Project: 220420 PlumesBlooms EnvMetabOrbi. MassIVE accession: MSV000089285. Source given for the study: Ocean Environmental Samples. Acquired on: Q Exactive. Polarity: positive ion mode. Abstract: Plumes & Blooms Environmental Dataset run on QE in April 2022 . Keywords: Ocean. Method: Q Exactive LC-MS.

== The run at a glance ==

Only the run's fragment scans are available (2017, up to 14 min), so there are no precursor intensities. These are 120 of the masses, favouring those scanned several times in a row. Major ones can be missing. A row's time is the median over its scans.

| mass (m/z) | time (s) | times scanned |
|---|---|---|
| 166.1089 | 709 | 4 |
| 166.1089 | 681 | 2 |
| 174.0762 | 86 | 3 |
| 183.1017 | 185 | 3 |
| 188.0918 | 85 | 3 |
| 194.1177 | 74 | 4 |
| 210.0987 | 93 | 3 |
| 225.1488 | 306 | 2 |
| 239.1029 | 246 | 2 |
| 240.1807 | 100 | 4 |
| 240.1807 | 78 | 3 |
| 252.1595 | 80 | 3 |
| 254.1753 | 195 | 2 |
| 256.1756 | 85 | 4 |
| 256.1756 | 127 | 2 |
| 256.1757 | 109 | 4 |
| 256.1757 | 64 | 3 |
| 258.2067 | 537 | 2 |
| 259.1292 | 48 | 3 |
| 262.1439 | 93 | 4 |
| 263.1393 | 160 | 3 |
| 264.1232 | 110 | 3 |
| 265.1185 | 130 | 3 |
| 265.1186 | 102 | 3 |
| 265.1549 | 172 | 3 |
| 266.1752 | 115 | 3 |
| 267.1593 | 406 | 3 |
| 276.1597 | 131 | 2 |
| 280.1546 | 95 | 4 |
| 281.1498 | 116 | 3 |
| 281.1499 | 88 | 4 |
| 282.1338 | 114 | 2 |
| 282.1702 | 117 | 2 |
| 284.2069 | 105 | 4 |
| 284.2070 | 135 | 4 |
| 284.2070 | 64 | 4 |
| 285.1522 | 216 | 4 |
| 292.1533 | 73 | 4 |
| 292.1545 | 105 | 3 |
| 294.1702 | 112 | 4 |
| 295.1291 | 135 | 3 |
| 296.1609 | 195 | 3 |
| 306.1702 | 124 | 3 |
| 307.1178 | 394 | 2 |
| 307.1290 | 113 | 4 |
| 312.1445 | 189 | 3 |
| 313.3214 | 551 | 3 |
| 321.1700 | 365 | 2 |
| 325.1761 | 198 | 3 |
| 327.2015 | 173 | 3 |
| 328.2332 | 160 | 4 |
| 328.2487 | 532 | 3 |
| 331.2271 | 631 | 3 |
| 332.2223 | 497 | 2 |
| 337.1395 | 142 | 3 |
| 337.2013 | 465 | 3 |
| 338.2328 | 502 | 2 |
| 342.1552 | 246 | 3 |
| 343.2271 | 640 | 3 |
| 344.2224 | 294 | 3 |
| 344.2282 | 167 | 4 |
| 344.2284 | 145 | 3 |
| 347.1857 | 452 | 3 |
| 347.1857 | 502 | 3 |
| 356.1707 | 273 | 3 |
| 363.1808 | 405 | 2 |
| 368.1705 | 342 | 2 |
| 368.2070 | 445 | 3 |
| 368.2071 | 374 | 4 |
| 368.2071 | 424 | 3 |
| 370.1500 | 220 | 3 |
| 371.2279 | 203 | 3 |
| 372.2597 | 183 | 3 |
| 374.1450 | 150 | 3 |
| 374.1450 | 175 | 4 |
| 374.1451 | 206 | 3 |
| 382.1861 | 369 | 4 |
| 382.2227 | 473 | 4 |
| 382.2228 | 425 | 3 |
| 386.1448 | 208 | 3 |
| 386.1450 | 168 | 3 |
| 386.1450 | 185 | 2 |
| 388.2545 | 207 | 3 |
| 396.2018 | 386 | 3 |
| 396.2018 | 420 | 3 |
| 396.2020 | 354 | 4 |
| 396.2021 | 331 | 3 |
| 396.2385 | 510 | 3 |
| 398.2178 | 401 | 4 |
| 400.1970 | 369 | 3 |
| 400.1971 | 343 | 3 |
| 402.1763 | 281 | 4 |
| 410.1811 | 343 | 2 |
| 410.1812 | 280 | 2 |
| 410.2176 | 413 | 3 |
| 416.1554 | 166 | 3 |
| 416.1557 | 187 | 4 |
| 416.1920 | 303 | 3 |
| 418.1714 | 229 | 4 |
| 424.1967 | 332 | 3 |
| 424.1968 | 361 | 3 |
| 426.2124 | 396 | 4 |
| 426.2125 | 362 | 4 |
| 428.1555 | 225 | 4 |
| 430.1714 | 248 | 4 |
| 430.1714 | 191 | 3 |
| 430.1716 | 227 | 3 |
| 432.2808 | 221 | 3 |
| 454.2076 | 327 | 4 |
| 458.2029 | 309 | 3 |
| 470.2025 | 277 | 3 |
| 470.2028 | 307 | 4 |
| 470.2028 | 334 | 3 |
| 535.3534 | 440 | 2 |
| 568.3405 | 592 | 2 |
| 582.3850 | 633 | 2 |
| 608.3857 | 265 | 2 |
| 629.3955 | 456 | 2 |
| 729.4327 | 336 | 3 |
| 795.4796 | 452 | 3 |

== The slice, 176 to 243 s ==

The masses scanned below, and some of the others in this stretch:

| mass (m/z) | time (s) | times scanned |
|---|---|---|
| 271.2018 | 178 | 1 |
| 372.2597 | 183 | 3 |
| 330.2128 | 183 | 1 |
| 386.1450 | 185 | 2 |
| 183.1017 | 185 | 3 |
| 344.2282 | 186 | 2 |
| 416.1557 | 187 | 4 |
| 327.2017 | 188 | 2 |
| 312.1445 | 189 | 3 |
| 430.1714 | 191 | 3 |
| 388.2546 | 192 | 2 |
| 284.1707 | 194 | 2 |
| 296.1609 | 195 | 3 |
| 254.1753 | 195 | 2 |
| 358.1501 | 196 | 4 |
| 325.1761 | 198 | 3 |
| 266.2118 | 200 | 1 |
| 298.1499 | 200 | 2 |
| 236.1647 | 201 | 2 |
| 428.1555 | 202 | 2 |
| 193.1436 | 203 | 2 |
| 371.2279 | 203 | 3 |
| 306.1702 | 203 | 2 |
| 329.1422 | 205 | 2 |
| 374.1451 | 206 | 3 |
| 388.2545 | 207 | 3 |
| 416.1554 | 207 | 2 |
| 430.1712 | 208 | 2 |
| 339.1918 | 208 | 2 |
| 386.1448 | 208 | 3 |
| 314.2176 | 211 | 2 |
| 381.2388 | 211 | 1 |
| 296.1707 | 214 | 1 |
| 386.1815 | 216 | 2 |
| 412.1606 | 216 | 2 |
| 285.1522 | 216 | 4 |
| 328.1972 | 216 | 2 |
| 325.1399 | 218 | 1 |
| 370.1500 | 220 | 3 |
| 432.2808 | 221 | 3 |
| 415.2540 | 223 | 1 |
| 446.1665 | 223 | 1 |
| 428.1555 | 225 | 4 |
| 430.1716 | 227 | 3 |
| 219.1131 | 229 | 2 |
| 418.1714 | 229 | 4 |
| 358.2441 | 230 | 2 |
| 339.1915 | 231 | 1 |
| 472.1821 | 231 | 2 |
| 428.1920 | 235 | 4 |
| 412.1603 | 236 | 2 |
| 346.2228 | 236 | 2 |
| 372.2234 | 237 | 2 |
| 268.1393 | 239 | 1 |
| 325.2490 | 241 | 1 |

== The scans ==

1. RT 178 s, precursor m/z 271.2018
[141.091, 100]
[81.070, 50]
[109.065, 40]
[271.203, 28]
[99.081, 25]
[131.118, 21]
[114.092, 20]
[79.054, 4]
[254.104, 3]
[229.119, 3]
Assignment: C14H27N2O3+; most likely C14H26N2O3 as [M+H]+. No structure assigned. (p = 0.87).
Assigned peaks: 79.054 = C6H7+; 81.070 = C6H9+; 99.081 = C6H11O+; 109.065 = C7H9O+; 114.092 = C6H12NO+; 131.118 = C6H15N2O+; 141.091 = C8H13O2+; 271.203 = C14H27N2O3+ (precursor)

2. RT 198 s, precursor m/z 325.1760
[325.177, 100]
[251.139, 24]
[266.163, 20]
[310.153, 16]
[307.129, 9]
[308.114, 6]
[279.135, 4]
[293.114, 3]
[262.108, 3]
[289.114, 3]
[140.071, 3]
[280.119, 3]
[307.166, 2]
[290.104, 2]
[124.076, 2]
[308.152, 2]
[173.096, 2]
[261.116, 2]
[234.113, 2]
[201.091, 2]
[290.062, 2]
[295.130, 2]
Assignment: Tentative composition C16H25N2O5+. (p = 0.69).
Assigned peaks: 124.076 = C7H10NO+; 140.071 = C7H10NO2+; 173.096 = C12H13O+; 201.091 = C13H13O2+; 234.113 = C13H16NO3+; 251.139 = C13H19N2O3+; 262.108 = C14H16NO4+; 266.163 = C14H22N2O3+•; 279.135 = C14H19N2O4+; 280.119 = C14H18NO5+; 307.166 = C16H23N2O4+; 310.153 = C15H22N2O5+•; 325.177 = C16H25N2O5+ (precursor)

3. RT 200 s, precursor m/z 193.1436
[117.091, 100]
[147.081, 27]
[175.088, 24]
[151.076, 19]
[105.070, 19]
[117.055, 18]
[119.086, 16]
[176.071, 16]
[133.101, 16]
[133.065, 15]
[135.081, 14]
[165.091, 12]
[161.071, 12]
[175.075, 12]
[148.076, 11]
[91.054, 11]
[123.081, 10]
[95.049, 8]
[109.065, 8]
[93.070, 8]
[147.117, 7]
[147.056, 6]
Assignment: C9H21O4+; most likely C9H20O4 as [M+H]+. No structure assigned.

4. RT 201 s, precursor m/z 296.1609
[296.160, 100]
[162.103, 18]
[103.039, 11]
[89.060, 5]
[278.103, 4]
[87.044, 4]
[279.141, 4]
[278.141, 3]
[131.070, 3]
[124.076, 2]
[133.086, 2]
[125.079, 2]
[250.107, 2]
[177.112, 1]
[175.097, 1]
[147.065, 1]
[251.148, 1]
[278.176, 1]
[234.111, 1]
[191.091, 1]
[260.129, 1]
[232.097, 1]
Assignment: Tentative composition C14H22N3O4+. Another ion of the same compound would help confirm this. (p = 0.90).
Assigned peaks: 87.044 = C4H7O2+; 103.039 = C4H7O3+; 124.076 = C7H10NO+; 131.070 = C6H11O3+; 147.065 = C6H11O4+; 162.103 = C9H12N3+; 175.097 = C8H15O4+; 232.097 = C13H14NO3+; 250.107 = C13H16NO4+; 296.160 = C14H22N3O4+ (precursor)

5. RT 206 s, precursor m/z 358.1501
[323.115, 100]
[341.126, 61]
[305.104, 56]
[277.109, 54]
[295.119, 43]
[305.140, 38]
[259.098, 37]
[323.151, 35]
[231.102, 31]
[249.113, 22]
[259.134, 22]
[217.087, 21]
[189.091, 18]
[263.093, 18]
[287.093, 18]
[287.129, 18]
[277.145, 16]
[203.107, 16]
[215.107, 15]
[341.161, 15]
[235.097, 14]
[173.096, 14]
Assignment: C16H24NO8+; most likely C16H20O8 as [M+NH4]+. No structure assigned.

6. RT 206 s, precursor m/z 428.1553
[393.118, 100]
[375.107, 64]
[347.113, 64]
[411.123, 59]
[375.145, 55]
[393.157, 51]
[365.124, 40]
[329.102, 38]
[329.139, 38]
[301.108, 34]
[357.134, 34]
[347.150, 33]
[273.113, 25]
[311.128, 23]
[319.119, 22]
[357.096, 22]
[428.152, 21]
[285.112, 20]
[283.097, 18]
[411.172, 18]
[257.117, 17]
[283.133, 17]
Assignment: C19H26NO10+; most likely C19H22O10 as [M+NH4]+. No structure assigned. (p = 0.90).
Assigned peaks: 257.117 = C16H17O3+; 273.113 = C16H17O4+; 283.097 = C17H15O4+; 283.133 = C18H19O3+; 285.112 = C17H17O4+; 301.108 = C17H17O5+; 319.119 = C17H19O6+; 329.102 = C18H17O6+; 347.113 = C18H19O7+; 357.096 = C19H17O7+; 365.124 = C18H21O8+; 375.107 = C19H19O8+; 393.118 = C19H21O9+; 428.152 = C19H26NO10+ (precursor)

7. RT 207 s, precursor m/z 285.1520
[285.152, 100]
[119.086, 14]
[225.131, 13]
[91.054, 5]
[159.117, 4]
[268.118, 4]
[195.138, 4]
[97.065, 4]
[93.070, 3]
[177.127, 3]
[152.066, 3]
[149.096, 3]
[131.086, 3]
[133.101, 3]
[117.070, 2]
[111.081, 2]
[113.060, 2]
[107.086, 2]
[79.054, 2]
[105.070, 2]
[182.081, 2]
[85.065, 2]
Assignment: Tentative composition C15H25O3S+. (p = 0.85).
Assigned peaks: 79.054 = C6H7+; 85.065 = C5H9O+; 91.054 = C7H7+; 93.070 = C7H9+; 97.065 = C6H9O+; 105.070 = C8H9+; 107.086 = C8H11+; 111.081 = C7H11O+; 113.060 = C6H9O2+; 117.070 = C9H9+; 119.086 = C9H11+; 131.086 = C10H11+; 133.101 = C10H13+; 149.096 = C10H13O+; 152.066 = C9H12S+•; 159.117 = C12H15+; 177.127 = C12H17O+; 195.138 = C12H19O2+; 225.131 = C13H21OS+; 285.152 = C15H25O3S+ (precursor)

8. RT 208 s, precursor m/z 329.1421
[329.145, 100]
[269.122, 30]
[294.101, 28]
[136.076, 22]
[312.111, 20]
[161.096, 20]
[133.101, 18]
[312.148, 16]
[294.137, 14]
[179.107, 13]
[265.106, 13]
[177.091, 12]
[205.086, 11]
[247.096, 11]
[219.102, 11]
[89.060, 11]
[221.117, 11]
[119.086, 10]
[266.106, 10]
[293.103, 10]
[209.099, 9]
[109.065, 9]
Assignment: Losses from the precursor: C2H4O2 to 269.122. By mass alone: 136.076 C8H10NO+, 133.101 C10H13+, 119.086 C9H11+, 109.065 C7H9O+, 89.060 C4H9O2+. No formula scored well. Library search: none.

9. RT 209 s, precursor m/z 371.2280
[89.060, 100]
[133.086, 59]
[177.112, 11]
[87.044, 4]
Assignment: C16H34O9, seen as [M+H]+; assigned to Octaethylene glycol, OCCOCCOCCOCCOCCOCCOCCOCCO. (p = 0.92). Likely class: Organooxygen compounds.
Assigned peaks: 87.044 = C4H7O2+; 89.060 = C4H9O2+; 133.086 = C6H13O3+; 177.112 = C8H17O4+
Chance of each structure for C16H34O9 [M+H]+: 0.92 Octaethylene glycol, OCCOCCOCCOCCOCCOCCOCCOCCO; 0.08 other

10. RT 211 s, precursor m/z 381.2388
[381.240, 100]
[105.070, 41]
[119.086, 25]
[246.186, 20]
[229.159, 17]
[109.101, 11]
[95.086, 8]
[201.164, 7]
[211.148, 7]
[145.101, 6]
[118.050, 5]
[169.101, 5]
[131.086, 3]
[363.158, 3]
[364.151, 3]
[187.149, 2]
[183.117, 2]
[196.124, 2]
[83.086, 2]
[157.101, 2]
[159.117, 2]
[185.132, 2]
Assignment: Formula candidates: C20H33N2O5+ 0.61. Under C20H33N2O5+: assigned product ions: 246.186 C16H24NO+, 229.159 C16H21O+, 201.164 C15H21+, 187.149 C14H19+, 183.117 C14H15+, 169.101 C13H13+, 157.101 C12H13+, 145.101 C11H13+, 131.086 C10H11+, 119.086 C9H11+, 118.050 C4H8NO3+, 109.101 C8H13+, 105.070 C8H9+, 95.086 C7H11+, 83.086 C6H11+. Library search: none.

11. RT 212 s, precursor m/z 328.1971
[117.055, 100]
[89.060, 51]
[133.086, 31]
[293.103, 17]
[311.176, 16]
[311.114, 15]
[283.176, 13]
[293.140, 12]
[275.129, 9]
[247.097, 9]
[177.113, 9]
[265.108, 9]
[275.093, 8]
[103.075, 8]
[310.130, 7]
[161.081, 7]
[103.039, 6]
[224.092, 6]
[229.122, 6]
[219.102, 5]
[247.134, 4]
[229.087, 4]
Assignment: Tentatively COC(=O)COCCOCCOCCOCCOCCO or a related isomer (C13H26O8, [M+NH4]+). (p = 0.52).
Assigned peaks: 89.060 = C4H9O2+; 103.039 = C4H7O3+; 103.075 = C5H11O2+; 117.055 = C5H9O3+; 133.086 = C6H13O3+; 161.081 = C7H13O4+; 177.113 = C8H17O4+; 283.176 = C12H27O7+
Chance of each structure for C13H26O8 [M+NH4]+: 0.24 COC(=O)COCCOCCOCCOCCOCCO; 0.76 other

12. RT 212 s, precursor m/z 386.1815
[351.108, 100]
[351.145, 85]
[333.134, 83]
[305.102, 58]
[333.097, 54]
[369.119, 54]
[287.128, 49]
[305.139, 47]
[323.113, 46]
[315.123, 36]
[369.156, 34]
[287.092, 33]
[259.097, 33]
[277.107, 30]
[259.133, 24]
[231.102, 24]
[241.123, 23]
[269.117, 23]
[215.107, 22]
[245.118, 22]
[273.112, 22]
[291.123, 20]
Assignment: C18H28NO8+; most likely C18H24O8 as [M+NH4]+. No structure assigned. (p = 0.99).
Assigned peaks: 241.123 = C16H17O2+; 245.118 = C15H17O3+; 259.097 = C15H15O4+; 259.133 = C16H19O3+; 269.117 = C17H17O3+; 273.112 = C16H17O4+; 277.107 = C15H17O5+; 287.092 = C16H15O5+; 287.128 = C17H19O4+; 291.123 = C16H19O5+; 305.102 = C16H17O6+; 305.139 = C17H21O5+; 315.123 = C18H19O5+; 323.113 = C16H19O7+; 333.134 = C18H21O6+; 351.145 = C18H23O7+; 369.156 = C18H25O8+

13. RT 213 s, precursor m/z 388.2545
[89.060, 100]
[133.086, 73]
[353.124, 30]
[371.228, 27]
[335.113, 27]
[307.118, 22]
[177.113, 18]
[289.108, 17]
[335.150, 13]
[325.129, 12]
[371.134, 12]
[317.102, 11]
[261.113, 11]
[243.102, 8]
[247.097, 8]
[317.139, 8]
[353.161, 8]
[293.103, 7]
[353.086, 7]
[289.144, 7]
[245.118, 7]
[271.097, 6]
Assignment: Comes out with scan 9, and together they fit one molecule, C16H34O9, as [M+H]+ there and [M+NH4]+ here. Tentatively Octaethylene glycol, OCCOCCOCCOCCOCCOCCOCCOCCO (C16H34O9, [M+NH4]+). (p = 0.60).
Assigned peaks: 89.060 = C4H9O2+; 133.086 = C6H13O3+; 177.113 = C8H17O4+; 371.228 = C16H35O9+
Chance of each structure for C16H34O9 [M+NH4]+: 0.60 Octaethylene glycol, OCCOCCOCCOCCOCCOCCOCCOCCO; 0.40 other

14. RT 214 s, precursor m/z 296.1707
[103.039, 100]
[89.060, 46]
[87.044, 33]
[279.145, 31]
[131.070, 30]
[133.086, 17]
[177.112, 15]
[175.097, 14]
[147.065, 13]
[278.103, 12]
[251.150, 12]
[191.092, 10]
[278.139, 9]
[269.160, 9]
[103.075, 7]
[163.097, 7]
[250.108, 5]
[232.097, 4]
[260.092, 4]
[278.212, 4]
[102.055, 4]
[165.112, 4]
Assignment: Tentatively 1,4,7,10,13,16-hexaoxacyclooctadecan-2-one, O=C1COCCOCCOCCOCCOCCO1 (C12H22O7, [M+NH4]+). (p = 0.65).
Assigned peaks: 87.044 = C4H7O2+; 89.060 = C4H9O2+; 103.039 = C4H7O3+; 103.075 = C5H11O2+; 131.070 = C6H11O3+; 133.086 = C6H13O3+; 147.065 = C6H11O4+; 163.097 = C7H15O4+; 175.097 = C8H15O4+; 177.112 = C8H17O4+; 191.092 = C8H15O5+; 251.150 = C11H23O6+; 269.160 = C11H25O7+
Chance of each structure for C12H22O7 [M+NH4]+: 0.65 1,4,7,10,13,16-hexaoxacyclooctadecan-2-one, O=C1COCCOCCOCCOCCOCCO1; 0.35 other

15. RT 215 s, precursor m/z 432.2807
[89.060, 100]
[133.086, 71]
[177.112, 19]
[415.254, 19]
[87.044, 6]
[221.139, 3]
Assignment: Likely Nonaethylene glycol, OCCOCCOCCOCCOCCOCCOCCOCCOCCO (C18H38O10, [M+NH4]+). (p = 0.88). Likely class: Organooxygen compounds.
Assigned peaks: 87.044 = C4H7O2+; 89.060 = C4H9O2+; 133.086 = C6H13O3+; 177.112 = C8H17O4+; 415.254 = C18H39O10+
Chance of each structure for C18H38O10 [M+NH4]+: 0.88 Nonaethylene glycol, OCCOCCOCCOCCOCCOCCOCCOCCOCCO; 0.12 other

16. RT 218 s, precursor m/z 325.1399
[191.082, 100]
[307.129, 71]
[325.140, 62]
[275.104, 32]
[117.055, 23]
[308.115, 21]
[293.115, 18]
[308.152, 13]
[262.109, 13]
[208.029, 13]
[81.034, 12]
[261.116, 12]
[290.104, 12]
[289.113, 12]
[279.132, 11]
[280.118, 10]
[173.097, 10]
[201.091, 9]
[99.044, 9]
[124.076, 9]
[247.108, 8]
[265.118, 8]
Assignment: Likely Quinoxalinedione + 2Methyl +, Cc1cc2[nH]c(=O)c(=O)n(CC(O)C(O)C(O)CO)c2cc1C or a close isomer (C15H20N2O6, [M+H]+). (p = 0.76).
Assigned peaks: 81.034 = C5H5O+; 99.044 = C5H7O2+; 117.055 = C5H9O3+; 124.076 = C7H10NO+; 173.097 = C12H13O+; 191.082 = C10H11N2O2+; 201.091 = C13H13O2+; 247.108 = C13H15N2O3+; 262.109 = C14H16NO4+; 275.104 = C14H15N2O4+; 280.118 = C14H18NO5+; 293.115 = C14H17N2O5+; 307.129 = C15H19N2O5+; 325.140 = C15H21N2O6+ (precursor)
Chance of each structure for C15H20N2O6 [M+H]+: 0.27 Quinoxalinedione + 2Methyl +, Cc1cc2[nH]c(=O)c(=O)n(CC(O)C(O)C(O)CO)c2cc1C; 0.73 other

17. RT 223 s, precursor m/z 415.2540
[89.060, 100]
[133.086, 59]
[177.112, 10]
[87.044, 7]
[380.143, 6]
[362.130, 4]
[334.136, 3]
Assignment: Comes out with scan 15, and the two masses fit one molecule, C18H38O10, as [M+NH4]+ there and [M+H]+ here. C18H38O10, seen as [M+H]+; assigned to Nonaethylene glycol, OCCOCCOCCOCCOCCOCCOCCOCCOCCO. (p = 0.90). Likely class: Organooxygen compounds.
Assigned peaks: 87.044 = C4H7O2+; 89.060 = C4H9O2+; 133.086 = C6H13O3+; 177.112 = C8H17O4+
Chance of each structure for C18H38O10 [M+H]+: 0.90 Nonaethylene glycol, OCCOCCOCCOCCOCCOCCOCCOCCOCCO; 0.10 other

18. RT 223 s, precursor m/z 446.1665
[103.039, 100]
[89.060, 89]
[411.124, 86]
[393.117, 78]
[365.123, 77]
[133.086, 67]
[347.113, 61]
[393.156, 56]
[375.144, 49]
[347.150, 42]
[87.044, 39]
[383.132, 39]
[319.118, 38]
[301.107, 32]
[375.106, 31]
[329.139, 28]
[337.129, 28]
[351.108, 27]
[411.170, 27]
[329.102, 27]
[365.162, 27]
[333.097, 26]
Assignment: C19H28NO11+; most likely C19H24O11 as [M+NH4]+. No structure assigned. (p = 0.89).
Assigned peaks: 87.044 = C4H7O2+; 89.060 = C4H9O2+; 103.039 = C4H7O3+; 133.086 = C6H13O3+; 301.107 = C17H17O5+; 319.118 = C17H19O6+; 329.102 = C18H17O6+; 333.097 = C17H17O7+; 337.129 = C17H21O7+; 347.113 = C18H19O7+; 351.108 = C17H19O8+; 365.123 = C18H21O8+

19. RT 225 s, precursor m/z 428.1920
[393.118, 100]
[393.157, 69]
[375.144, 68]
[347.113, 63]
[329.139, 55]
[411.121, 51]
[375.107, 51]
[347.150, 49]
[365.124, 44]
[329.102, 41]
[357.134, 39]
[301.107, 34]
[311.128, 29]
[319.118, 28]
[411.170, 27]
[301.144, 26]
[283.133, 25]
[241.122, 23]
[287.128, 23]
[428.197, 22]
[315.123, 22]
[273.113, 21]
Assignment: C20H30NO9+; most likely C20H26O9 as [M+NH4]+. No structure assigned. (p = 0.97).
Assigned peaks: 283.133 = C18H19O3+; 287.128 = C17H19O4+; 301.107 = C17H17O5+; 301.144 = C18H21O4+; 311.128 = C19H19O4+; 315.123 = C18H19O5+; 319.118 = C17H19O6+; 329.102 = C18H17O6+; 329.139 = C19H21O5+; 347.113 = C18H19O7+; 347.150 = C19H23O6+; 357.134 = C20H21O6+; 365.124 = C18H21O8+; 375.144 = C20H23O7+; 428.197 = C20H30NO9+ (precursor)

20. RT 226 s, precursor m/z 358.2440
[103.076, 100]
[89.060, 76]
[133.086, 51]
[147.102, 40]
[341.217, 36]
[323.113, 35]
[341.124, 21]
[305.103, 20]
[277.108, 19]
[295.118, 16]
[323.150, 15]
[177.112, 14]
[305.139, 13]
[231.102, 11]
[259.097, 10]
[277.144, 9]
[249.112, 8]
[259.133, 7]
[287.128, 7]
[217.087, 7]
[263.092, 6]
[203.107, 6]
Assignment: Tentatively COCCOCCOCCOCCOCCOCCOCCO or a related isomer (C15H32O8, [M+NH4]+). (p = 0.51).
Assigned peaks: 89.060 = C4H9O2+; 103.076 = C5H11O2+; 133.086 = C6H13O3+; 147.102 = C7H15O3+; 177.112 = C8H17O4+; 341.217 = C15H33O8+
Chance of each structure for C15H32O8 [M+NH4]+: 0.40 COCCOCCOCCOCCOCCOCCOCCO; 0.60 other

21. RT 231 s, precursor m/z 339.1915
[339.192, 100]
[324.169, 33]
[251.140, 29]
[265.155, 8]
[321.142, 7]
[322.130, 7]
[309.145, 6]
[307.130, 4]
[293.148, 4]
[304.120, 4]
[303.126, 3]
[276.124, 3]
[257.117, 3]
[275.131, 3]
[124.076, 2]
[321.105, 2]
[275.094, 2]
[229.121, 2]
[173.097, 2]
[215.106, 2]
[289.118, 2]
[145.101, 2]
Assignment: Tentative composition C17H27N2O5+. This scan alone may not settle the call. (p = 0.77).
Assigned peaks: 124.076 = C7H10NO+; 145.101 = C11H13+; 173.097 = C12H13O+; 251.140 = C13H19N2O3+; 257.117 = C16H17O3+; 265.155 = C14H21N2O3+; 276.124 = C15H18NO4+; 309.145 = C15H21N2O5+; 324.169 = C16H24N2O5+•; 339.192 = C17H27N2O5+ (precursor)

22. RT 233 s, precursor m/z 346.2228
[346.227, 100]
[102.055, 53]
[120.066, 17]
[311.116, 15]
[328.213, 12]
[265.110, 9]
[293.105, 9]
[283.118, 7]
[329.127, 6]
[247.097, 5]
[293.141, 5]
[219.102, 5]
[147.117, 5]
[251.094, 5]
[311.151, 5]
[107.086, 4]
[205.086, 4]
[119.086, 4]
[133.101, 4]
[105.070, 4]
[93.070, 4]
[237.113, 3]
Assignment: Losses from the precursor: H2O to 328.213. Formula candidates: C17H32NO6+ 0.80. The first would be C17H31NO6 as [M+H]+. Under C17H32NO6+: assigned ions: 328.213 C17H30NO5+, 147.117 C11H15+, 133.101 C10H13+, 120.066 C4H10NO3+, 119.086 C9H11+, 107.086 C8H11+, 105.070 C8H9+, 102.055 C4H8NO2+, 93.070 C7H9+. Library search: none.

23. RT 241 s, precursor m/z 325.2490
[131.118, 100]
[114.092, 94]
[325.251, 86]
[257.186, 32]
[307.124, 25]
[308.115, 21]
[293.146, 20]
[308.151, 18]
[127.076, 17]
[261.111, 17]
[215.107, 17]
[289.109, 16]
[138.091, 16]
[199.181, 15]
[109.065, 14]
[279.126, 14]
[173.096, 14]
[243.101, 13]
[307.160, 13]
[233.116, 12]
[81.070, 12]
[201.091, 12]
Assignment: Tentative composition C18H33N2O3+. (p = 0.80).
Assigned peaks: 81.070 = C6H9+; 109.065 = C7H9O+; 114.092 = C6H12NO+; 127.076 = C7H11O2+; 131.118 = C6H15N2O+; 138.091 = C8H12NO+; 173.096 = C12H13O+; 199.181 = C11H23N2O+; 257.186 = C13H25N2O3+; 325.251 = C18H33N2O3+ (precursor)

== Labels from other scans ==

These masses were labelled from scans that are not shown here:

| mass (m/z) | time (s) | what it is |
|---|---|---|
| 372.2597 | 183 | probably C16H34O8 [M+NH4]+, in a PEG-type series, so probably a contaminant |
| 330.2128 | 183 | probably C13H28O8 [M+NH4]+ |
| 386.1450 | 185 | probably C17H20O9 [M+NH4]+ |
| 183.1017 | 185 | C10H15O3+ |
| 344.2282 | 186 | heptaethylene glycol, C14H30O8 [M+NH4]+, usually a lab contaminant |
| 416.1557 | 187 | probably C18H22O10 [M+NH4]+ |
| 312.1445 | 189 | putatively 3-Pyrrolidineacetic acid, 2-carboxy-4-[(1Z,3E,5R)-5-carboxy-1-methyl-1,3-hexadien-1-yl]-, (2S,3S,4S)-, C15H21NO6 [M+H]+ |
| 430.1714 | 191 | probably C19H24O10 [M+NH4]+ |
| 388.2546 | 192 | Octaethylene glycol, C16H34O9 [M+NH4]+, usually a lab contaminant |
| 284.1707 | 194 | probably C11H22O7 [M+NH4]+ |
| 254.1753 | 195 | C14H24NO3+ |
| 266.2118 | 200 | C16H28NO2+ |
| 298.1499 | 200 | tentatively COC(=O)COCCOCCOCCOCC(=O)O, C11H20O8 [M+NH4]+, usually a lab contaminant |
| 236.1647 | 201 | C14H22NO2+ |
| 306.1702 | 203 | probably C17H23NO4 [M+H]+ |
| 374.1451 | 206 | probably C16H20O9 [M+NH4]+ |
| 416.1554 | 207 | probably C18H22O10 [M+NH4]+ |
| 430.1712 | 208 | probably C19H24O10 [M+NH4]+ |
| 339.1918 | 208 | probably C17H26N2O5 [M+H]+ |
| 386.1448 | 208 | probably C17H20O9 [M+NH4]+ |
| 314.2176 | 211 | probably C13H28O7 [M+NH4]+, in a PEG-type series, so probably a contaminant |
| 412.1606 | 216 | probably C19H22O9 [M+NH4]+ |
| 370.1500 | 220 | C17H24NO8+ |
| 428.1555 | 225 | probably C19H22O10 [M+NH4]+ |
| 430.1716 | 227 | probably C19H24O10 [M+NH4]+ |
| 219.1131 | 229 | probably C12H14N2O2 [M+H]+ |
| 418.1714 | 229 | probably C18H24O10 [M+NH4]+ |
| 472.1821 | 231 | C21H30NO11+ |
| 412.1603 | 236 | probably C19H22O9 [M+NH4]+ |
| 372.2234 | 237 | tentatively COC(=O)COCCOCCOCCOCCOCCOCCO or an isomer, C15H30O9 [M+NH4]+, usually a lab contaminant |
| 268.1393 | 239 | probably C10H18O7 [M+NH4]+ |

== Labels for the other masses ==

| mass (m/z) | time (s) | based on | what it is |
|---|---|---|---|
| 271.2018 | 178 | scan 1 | probably C14H26N2O3 [M+H]+ |
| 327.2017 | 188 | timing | probably [M+H]+ of the molecule that gives 344.2282 (heptaethylene glycol), usually a lab contaminant |
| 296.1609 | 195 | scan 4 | tentatively C14H22N3O4+ |
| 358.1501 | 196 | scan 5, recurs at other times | probably C16H20O8 [M+NH4]+ (perhaps background, or a peak's tail) |
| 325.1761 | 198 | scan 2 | tentatively C16H25N2O5+ |
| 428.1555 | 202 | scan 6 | probably C19H22O10 [M+NH4]+ |
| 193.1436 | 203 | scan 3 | probably C9H20O4 [M+H]+ |
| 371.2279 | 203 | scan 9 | Octaethylene glycol, C16H34O9 [M+H]+, usually a lab contaminant |
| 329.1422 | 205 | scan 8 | unknown |
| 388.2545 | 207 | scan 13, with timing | probably [M+NH4]+ of the molecule that gives 371.2279 (Octaethylene glycol), usually a lab contaminant |
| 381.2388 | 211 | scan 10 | unknown |
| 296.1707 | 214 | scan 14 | tentatively 1,4,7,10,13,16-hexaoxacyclooctadecan-2-one, C12H22O7 [M+NH4]+, usually a lab contaminant |
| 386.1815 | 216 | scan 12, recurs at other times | probably C18H24O8 [M+NH4]+ (perhaps background, or a peak's tail) |
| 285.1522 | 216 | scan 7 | tentatively C15H25O3S+ |
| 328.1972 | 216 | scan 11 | tentatively COC(=O)COCCOCCOCCOCCOCCO or an isomer, C13H26O8 [M+NH4]+, usually a lab contaminant |
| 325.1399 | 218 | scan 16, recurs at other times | likely Quinoxalinedione + 2Methyl + or an isomer, C15H20N2O6 [M+H]+ (perhaps background, or a peak's tail) |
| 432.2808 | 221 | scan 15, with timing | probably [M+NH4]+ of the molecule that gives 415.2540 (Nonaethylene glycol), usually a lab contaminant |
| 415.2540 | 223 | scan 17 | Nonaethylene glycol, C18H38O10 [M+H]+, usually a lab contaminant |
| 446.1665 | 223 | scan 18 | probably C19H24O11 [M+NH4]+ |
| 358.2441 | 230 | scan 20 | tentatively COCCOCCOCCOCCOCCOCCOCCO or an isomer, C15H32O8 [M+NH4]+, usually a lab contaminant |
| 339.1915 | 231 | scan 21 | tentatively C17H27N2O5+ |
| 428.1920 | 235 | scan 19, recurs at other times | probably C20H26O9 [M+NH4]+ (perhaps background, or a peak's tail) |
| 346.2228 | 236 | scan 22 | unknown |
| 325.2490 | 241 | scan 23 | tentatively C18H33N2O3+ |

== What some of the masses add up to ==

- At 186 s, 2 masses probably come from one molecule, heptaethylene glycol (C14H30O8), usually a lab contaminant: 344.2282 [M+NH4]+ and 327.2017 [M+H]+.
- At 203 s, 2 masses probably come from one molecule, Octaethylene glycol (C16H34O9), usually a lab contaminant: 371.2279 [M+H]+ and 388.2545 [M+NH4]+.
- At 223 s, 2 masses probably come from one molecule, Nonaethylene glycol (C18H38O10), usually a lab contaminant: 415.2540 [M+H]+ and 432.2808 [M+NH4]+.